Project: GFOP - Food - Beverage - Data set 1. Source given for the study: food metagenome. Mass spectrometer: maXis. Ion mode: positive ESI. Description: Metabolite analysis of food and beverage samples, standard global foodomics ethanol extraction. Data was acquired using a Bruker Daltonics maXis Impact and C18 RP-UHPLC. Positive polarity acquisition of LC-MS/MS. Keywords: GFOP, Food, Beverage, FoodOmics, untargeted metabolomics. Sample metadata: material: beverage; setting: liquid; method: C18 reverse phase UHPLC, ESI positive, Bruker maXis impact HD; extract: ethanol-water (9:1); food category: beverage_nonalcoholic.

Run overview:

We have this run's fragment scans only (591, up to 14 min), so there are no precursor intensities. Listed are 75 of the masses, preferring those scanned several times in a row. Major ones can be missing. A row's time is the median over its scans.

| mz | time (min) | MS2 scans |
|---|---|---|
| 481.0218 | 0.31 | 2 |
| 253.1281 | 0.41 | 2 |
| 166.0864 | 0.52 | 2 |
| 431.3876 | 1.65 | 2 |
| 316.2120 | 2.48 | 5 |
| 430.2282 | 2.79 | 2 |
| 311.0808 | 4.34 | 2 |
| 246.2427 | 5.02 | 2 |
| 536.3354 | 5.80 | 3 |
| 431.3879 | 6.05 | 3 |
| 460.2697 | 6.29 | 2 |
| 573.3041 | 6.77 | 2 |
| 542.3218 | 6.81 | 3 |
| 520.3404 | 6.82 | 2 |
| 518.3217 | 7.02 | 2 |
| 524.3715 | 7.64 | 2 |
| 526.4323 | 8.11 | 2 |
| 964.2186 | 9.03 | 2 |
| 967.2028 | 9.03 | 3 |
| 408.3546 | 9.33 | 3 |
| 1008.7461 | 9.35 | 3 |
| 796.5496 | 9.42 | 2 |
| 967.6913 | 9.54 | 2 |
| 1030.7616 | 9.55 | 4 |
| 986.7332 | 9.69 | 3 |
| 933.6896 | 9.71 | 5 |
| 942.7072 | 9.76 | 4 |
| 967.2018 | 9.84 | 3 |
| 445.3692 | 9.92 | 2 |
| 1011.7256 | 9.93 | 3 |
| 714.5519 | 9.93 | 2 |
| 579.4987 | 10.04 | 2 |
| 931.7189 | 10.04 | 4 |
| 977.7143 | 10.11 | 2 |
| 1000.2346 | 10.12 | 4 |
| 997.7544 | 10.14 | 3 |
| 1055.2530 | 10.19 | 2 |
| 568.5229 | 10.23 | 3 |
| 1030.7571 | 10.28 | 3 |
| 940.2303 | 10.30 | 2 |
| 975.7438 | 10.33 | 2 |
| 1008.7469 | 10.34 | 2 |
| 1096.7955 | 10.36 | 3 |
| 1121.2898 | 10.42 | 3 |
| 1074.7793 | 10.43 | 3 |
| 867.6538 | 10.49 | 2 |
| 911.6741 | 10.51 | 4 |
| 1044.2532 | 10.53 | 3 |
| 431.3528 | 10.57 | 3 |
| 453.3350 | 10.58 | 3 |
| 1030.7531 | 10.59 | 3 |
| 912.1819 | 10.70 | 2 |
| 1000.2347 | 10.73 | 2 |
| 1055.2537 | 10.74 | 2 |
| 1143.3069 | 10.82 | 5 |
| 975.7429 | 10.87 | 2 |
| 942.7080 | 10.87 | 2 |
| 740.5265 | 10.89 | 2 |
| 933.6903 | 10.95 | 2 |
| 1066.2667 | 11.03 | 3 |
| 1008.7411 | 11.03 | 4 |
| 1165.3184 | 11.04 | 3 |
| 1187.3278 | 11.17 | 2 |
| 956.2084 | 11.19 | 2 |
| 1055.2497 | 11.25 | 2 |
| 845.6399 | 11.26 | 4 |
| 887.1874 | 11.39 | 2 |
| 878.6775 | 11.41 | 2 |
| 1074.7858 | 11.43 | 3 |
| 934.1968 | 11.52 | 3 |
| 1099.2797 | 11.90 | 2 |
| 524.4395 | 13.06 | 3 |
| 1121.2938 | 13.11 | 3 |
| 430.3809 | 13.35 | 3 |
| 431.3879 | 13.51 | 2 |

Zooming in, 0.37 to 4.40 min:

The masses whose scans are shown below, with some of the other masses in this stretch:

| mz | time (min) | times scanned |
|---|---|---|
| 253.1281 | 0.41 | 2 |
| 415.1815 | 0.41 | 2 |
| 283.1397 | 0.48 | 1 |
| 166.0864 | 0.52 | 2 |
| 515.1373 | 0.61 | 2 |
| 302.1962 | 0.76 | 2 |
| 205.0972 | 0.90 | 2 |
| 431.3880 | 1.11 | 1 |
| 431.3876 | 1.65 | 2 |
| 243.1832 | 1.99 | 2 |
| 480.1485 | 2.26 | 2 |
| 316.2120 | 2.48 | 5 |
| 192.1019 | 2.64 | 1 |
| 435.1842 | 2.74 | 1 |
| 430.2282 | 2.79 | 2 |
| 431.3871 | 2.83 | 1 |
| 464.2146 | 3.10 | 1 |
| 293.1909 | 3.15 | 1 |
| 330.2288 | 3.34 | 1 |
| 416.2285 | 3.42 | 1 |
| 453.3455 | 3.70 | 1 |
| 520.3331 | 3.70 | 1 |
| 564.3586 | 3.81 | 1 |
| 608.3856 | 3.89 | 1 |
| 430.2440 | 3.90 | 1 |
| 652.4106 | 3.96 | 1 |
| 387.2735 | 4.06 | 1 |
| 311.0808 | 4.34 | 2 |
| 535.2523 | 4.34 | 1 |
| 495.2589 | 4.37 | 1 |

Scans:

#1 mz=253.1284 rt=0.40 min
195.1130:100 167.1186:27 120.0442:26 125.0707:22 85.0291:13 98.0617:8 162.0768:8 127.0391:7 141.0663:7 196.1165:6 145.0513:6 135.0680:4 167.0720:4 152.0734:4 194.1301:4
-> Composition C10H21O7+; not identified further. This scan alone may not settle the call. Some main peaks are unassigned, so the spectrum may be mixed.

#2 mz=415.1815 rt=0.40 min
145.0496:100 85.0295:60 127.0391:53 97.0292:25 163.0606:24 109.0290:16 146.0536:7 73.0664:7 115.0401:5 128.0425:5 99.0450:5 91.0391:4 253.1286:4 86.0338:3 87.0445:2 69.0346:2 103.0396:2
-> C16H31O12+; most likely C16H30O12 as [M+H]+. No structure assigned.
Peaks: 85.0295 C4H5O2+; 91.0391 C3H7O3+; 97.0292 C5H5O2+; 99.0450 C5H7O2+; 109.0290 C6H5O2+; 115.0401 C5H7O3+; 127.0391 C6H7O3+; 145.0496 C6H9O4+; 163.0606 C6H11O5+

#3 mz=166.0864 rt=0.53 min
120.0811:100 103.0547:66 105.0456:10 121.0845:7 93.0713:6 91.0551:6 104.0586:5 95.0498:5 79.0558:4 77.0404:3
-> Level 2: Phenylalanine | C9H11NO2 | [M+H]+ | NC(Cc1ccccc1)C(=O)O.
Peaks: 91.0551 C7H7+ benzyl/tropylium; 95.0498 C6H7O+ (C3H5NO lost); 103.0547 C8H7+ (CH5NO2 lost); 120.0811 C8H10N+ phenylalanine immonium

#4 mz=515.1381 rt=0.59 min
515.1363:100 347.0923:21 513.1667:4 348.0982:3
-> Ion formula probably C20H28NaO14+. This scan alone may not settle the call.

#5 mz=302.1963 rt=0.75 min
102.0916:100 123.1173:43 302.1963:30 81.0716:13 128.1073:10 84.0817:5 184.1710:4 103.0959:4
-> Tentatively CC1(C)CC(OC(=O)CCC(=O)O)CC(C)(C)N1CCO (C15H27NO5, [M+H]+).
Chance of each structure for C15H27NO5 [M+H]+: CC1(C)CC(OC(=O)CCC(=O)O)CC(C)(C)N1CCO (0.66); CC1(C)CC(O)CC(C)(C)N1CCOC(=O)CCC(=O)O (0.05); CCON1C(C)(C)CC(OC(=O)CCC(=O)O)CC1(C)C (0.04); CC(O)N1C(C)(C)CC(OC(=O)CCC(=O)O)CC1(C)C (0.03); other (0.22)
Peaks: 84.0817 C5H10N+; 102.0916 C5H12NO+; 123.1173 C9H15+ (C6H13NO5 lost); 128.1073 C7H14NO+ (C8H14O4 lost); 184.1710 C11H22NO+ (C4H6O4 lost); 302.1963 C15H28NO5+ precursor

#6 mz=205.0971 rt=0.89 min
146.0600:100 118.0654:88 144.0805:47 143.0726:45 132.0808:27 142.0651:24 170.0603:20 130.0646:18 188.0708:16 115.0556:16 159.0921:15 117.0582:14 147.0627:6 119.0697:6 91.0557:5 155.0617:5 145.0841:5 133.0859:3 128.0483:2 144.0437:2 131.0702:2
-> Putatively Tryptophan (C11H12N2O2, [M+H]+): NC(Cc1c[nH]c2ccccc12)C(=O)O.
Peaks: 117.0582 C8H7N+•; 118.0654 C8H8N+ (C3H5NO2 lost); 130.0646 C9H8N+ indolylmethyl (quinolinium); 132.0808 C9H10N+ (C2H3NO2 lost); 142.0651 C10H8N+ (CH5NO2 lost); 143.0726 C10H9N+•; 144.0805 C10H10N+ (CH3NO2 lost); 146.0600 C9H8NO+ (C2H5NO lost); 159.0921 C10H11N2+ tryptophan immonium; 170.0603 C11H8NO+ (H2O + NH3 lost); 188.0708 C11H10NO2+ (NH3 lost)

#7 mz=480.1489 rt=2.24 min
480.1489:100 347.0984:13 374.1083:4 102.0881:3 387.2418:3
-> Composition C20H27NNaO11+; not identified further. This scan alone may not settle the call.
Chance of each structure for C20H27NO11 [M+Na]+: amygdalin, N#CC(OC1OC(COC2OC(CO)C(O)C(O)C2O)C(O)C(O)C1O)c1ccccc1 (0.17); other (0.83)
Peaks: 347.0984 C14H19O10+ (C6H8NNaO lost); 374.1083 C15H20NO10+ (C5H7NaO lost); 480.1489 C20H27NNaO11+ precursor

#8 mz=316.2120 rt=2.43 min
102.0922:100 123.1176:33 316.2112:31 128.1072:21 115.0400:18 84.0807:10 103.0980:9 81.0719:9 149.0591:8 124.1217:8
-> C16H30NO5+; most likely C16H29NO5 as [M+H]+. No structure assigned.
Chance of each structure for C16H29NO5 [M+H]+: COC(=O)CCC(=O)OCCN1C(C)(C)CC(O)CC1(C)C (0.11); CC1(C)CC(OC(=O)CCCC(=O)O)CC(C)(C)N1CCO (in silico) (0.03); COC(=O)CCC(=O)OC1CC(C)(C)N(CCO)C(C)(C)C1 (in silico) (0.03); other (0.83)
Peaks: 84.0807 C5H10N+; 102.0922 C5H12NO+; 115.0400 C5H7O3+; 123.1176 C9H15+ (C7H15NO5 lost); 128.1072 C7H14NO+ (C9H16O4 lost); 149.0591 C9H9O2+; 316.2112 C16H30NO5+ precursor

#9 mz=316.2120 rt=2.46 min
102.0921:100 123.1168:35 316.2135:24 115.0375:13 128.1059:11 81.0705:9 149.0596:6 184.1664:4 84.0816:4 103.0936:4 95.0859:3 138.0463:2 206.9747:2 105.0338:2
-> C16H30NO5+; most likely C16H29NO5 as [M+H]+. No structure assigned. Class: Fatty Acyls.
Chance of each structure for C16H29NO5 [M+H]+: COC(=O)CCC(=O)OCCN1C(C)(C)CC(O)CC1(C)C (0.11); CC1(C)CC(OC(=O)CCCC(=O)O)CC(C)(C)N1CCO (in silico) (0.03); COC(=O)CCC(=O)OC1CC(C)(C)N(CCO)C(C)(C)C1 (in silico) (0.03); other (0.83)
Peaks: 81.0705 C6H9+; 102.0921 C5H12NO+; 123.1168 C9H15+ (C7H15NO5 lost); 149.0596 C9H9O2+; 316.2135 C16H30NO5+ precursor

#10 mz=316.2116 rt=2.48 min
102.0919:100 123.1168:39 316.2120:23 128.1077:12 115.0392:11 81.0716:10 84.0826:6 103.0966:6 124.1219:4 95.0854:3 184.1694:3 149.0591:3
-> C16H30NO5+; most likely C16H29NO5 as [M+H]+. No structure assigned.
Chance of each structure for C16H29NO5 [M+H]+: COC(=O)CCC(=O)OCCN1C(C)(C)CC(O)CC1(C)C (0.11); CC1(C)CC(OC(=O)CCCC(=O)O)CC(C)(C)N1CCO (in silico) (0.03); COC(=O)CCC(=O)OC1CC(C)(C)N(CCO)C(C)(C)C1 (in silico) (0.03); other (0.83)
Peaks: 102.0919 C5H12NO+; 115.0392 C5H7O3+; 123.1168 C9H15+ (C7H15NO5 lost); 128.1077 C7H14NO+ (C9H16O4 lost); 316.2120 C16H30NO5+ precursor

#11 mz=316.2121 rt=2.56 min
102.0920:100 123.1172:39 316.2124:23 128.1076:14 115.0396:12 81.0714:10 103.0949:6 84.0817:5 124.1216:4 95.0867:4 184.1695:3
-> C16H30NO5+; most likely C16H29NO5 as [M+H]+. No structure assigned.
Chance of each structure for C16H29NO5 [M+H]+: COC(=O)CCC(=O)OCCN1C(C)(C)CC(O)CC1(C)C (0.11); CC1(C)CC(OC(=O)CCCC(=O)O)CC(C)(C)N1CCO (in silico) (0.03); COC(=O)CCC(=O)OC1CC(C)(C)N(CCO)C(C)(C)C1 (in silico) (0.03); other (0.83)
Peaks: 84.0817 C5H10N+; 102.0920 C5H12NO+; 115.0396 C5H7O3+; 123.1172 C9H15+ (C7H15NO5 lost); 128.1076 C7H14NO+ (C9H16O4 lost); 316.2124 C16H30NO5+ precursor

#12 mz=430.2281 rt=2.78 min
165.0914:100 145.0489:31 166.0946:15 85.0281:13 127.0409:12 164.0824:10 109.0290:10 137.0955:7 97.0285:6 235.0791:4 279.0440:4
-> C17H36NO11+; most likely C17H32O11 as [M+NH4]+. No structure assigned. This scan alone may not settle the call.
Chance of each structure for C17H32O11 [M+NH4]+: CCCC(C)OC1OC(COC2OC(CO)C(O)C(O)C2O)C(O)C(O)C1O (0.05); CCCCCOC1OC(CO)C(OC2OC(CO)C(O)C(O)C2O)C(O)C1O (0.05); other (0.90)
Peaks: 85.0281 C4H5O2+; 97.0285 C5H5O2+; 109.0290 C6H5O2+; 137.0955 C9H13O+; 145.0489 C6H9O4+; 165.0914 C10H13O2+

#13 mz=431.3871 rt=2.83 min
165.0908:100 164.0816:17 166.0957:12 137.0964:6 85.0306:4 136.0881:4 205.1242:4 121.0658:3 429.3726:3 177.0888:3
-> alpha-Tocopherol, Cc1c(C)c2c(c(C)c1O)CCC(C)(CCCC(C)CCCC(C)CCCC(C)C)O2 or a close isomer (C29H50O2, [M+H]+).
Peaks: 137.0964 C9H13O+; 165.0908 C10H13O2+

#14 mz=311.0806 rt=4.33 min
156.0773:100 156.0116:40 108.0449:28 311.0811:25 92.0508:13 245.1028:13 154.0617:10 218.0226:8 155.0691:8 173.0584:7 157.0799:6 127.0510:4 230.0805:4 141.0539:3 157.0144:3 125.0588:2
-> [M+H]+ of C12H14N4O4S, probably Sulfadimethoxine, COc1cc(NS(=O)(=O)c2ccc(N)cc2)nc(OC)n1.
Chance of each structure for C12H14N4O4S [M+H]+: Sulfadimethoxine, COc1cc(NS(=O)(=O)c2ccc(N)cc2)nc(OC)n1 (0.79); sulphamoprine, COc1cc(OC)nc(NS(=O)(=O)c2ccc(N)cc2)n1 (0.09); Sulfadoxine, COc1ncnc(NS(=O)(=O)c2ccc(N)cc2)c1OC (0.05); other (0.07)
Peaks: 108.0449 C6H6NO+; 127.0510 C5H7N2O2+ (C7H8N2O2S lost); 154.0617 C6H8N3O2+ (C6H7NO2S lost); 156.0116 C6H6NO2S+ (C6H9N3O2 lost); 156.0773 C6H10N3O2+ (C6H5NO2S lost); 218.0226 C6H8N3O4S+ (C6H7N lost); 311.0811 C12H15N4O4S+ precursor

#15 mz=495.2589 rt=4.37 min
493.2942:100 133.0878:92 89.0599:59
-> Ion formula probably C26H39O9+. This scan alone may not settle the call.

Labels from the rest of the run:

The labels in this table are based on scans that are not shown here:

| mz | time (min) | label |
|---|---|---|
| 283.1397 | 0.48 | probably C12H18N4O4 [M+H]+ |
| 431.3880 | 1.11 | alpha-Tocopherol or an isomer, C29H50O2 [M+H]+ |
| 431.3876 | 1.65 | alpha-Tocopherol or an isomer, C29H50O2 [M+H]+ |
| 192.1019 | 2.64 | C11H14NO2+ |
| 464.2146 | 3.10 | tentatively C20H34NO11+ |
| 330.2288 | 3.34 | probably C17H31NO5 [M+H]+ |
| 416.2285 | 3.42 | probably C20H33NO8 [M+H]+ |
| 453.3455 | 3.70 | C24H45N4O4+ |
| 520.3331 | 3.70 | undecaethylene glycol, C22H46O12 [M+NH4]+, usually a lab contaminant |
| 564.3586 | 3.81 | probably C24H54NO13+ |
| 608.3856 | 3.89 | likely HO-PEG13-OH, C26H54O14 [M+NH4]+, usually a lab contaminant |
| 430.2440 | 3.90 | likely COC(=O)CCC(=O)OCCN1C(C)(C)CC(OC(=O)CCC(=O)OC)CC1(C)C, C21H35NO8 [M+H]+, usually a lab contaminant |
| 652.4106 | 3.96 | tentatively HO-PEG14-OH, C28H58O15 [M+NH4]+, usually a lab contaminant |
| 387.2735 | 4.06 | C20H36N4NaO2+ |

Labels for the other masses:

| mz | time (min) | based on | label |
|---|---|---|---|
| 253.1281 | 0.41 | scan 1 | probably C10H21O7+ (the spectrum may be mixed) |
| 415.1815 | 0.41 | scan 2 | probably C16H30O12 [M+H]+ |
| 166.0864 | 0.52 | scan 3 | putatively Phenylalanine, C9H11NO2 [M+H]+ |
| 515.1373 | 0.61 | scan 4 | tentatively C20H28NaO14+ |
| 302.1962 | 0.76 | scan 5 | tentatively CC1(C)CC(OC(=O)CCC(=O)O)CC(C)(C)N1CCO, C15H27NO5 [M+H]+, usually a lab contaminant |
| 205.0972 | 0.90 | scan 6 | putatively Tryptophan, C11H12N2O2 [M+H]+ |
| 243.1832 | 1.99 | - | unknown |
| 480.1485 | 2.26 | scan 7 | probably C20H27NNaO11+ |
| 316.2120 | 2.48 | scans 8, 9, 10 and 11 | probably C16H29NO5 [M+H]+ |
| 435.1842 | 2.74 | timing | probably [M+Na]+ of the molecule that gives 430.2282 (C17H32O11) |
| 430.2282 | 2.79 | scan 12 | probably C17H32O11 [M+NH4]+ |
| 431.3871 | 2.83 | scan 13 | alpha-Tocopherol or an isomer, C29H50O2 [M+H]+ |
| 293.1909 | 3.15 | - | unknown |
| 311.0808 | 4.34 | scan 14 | likely Sulfadimethoxine, C12H14N4O4S [M+H]+, often an added standard |
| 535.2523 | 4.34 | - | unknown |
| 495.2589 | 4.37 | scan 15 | tentatively C26H39O9+ |

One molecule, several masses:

- At 2.79 min, 2 masses probably come from one molecule, C17H32O11: 430.2282 [M+NH4]+ and 435.1842 [M+Na]+.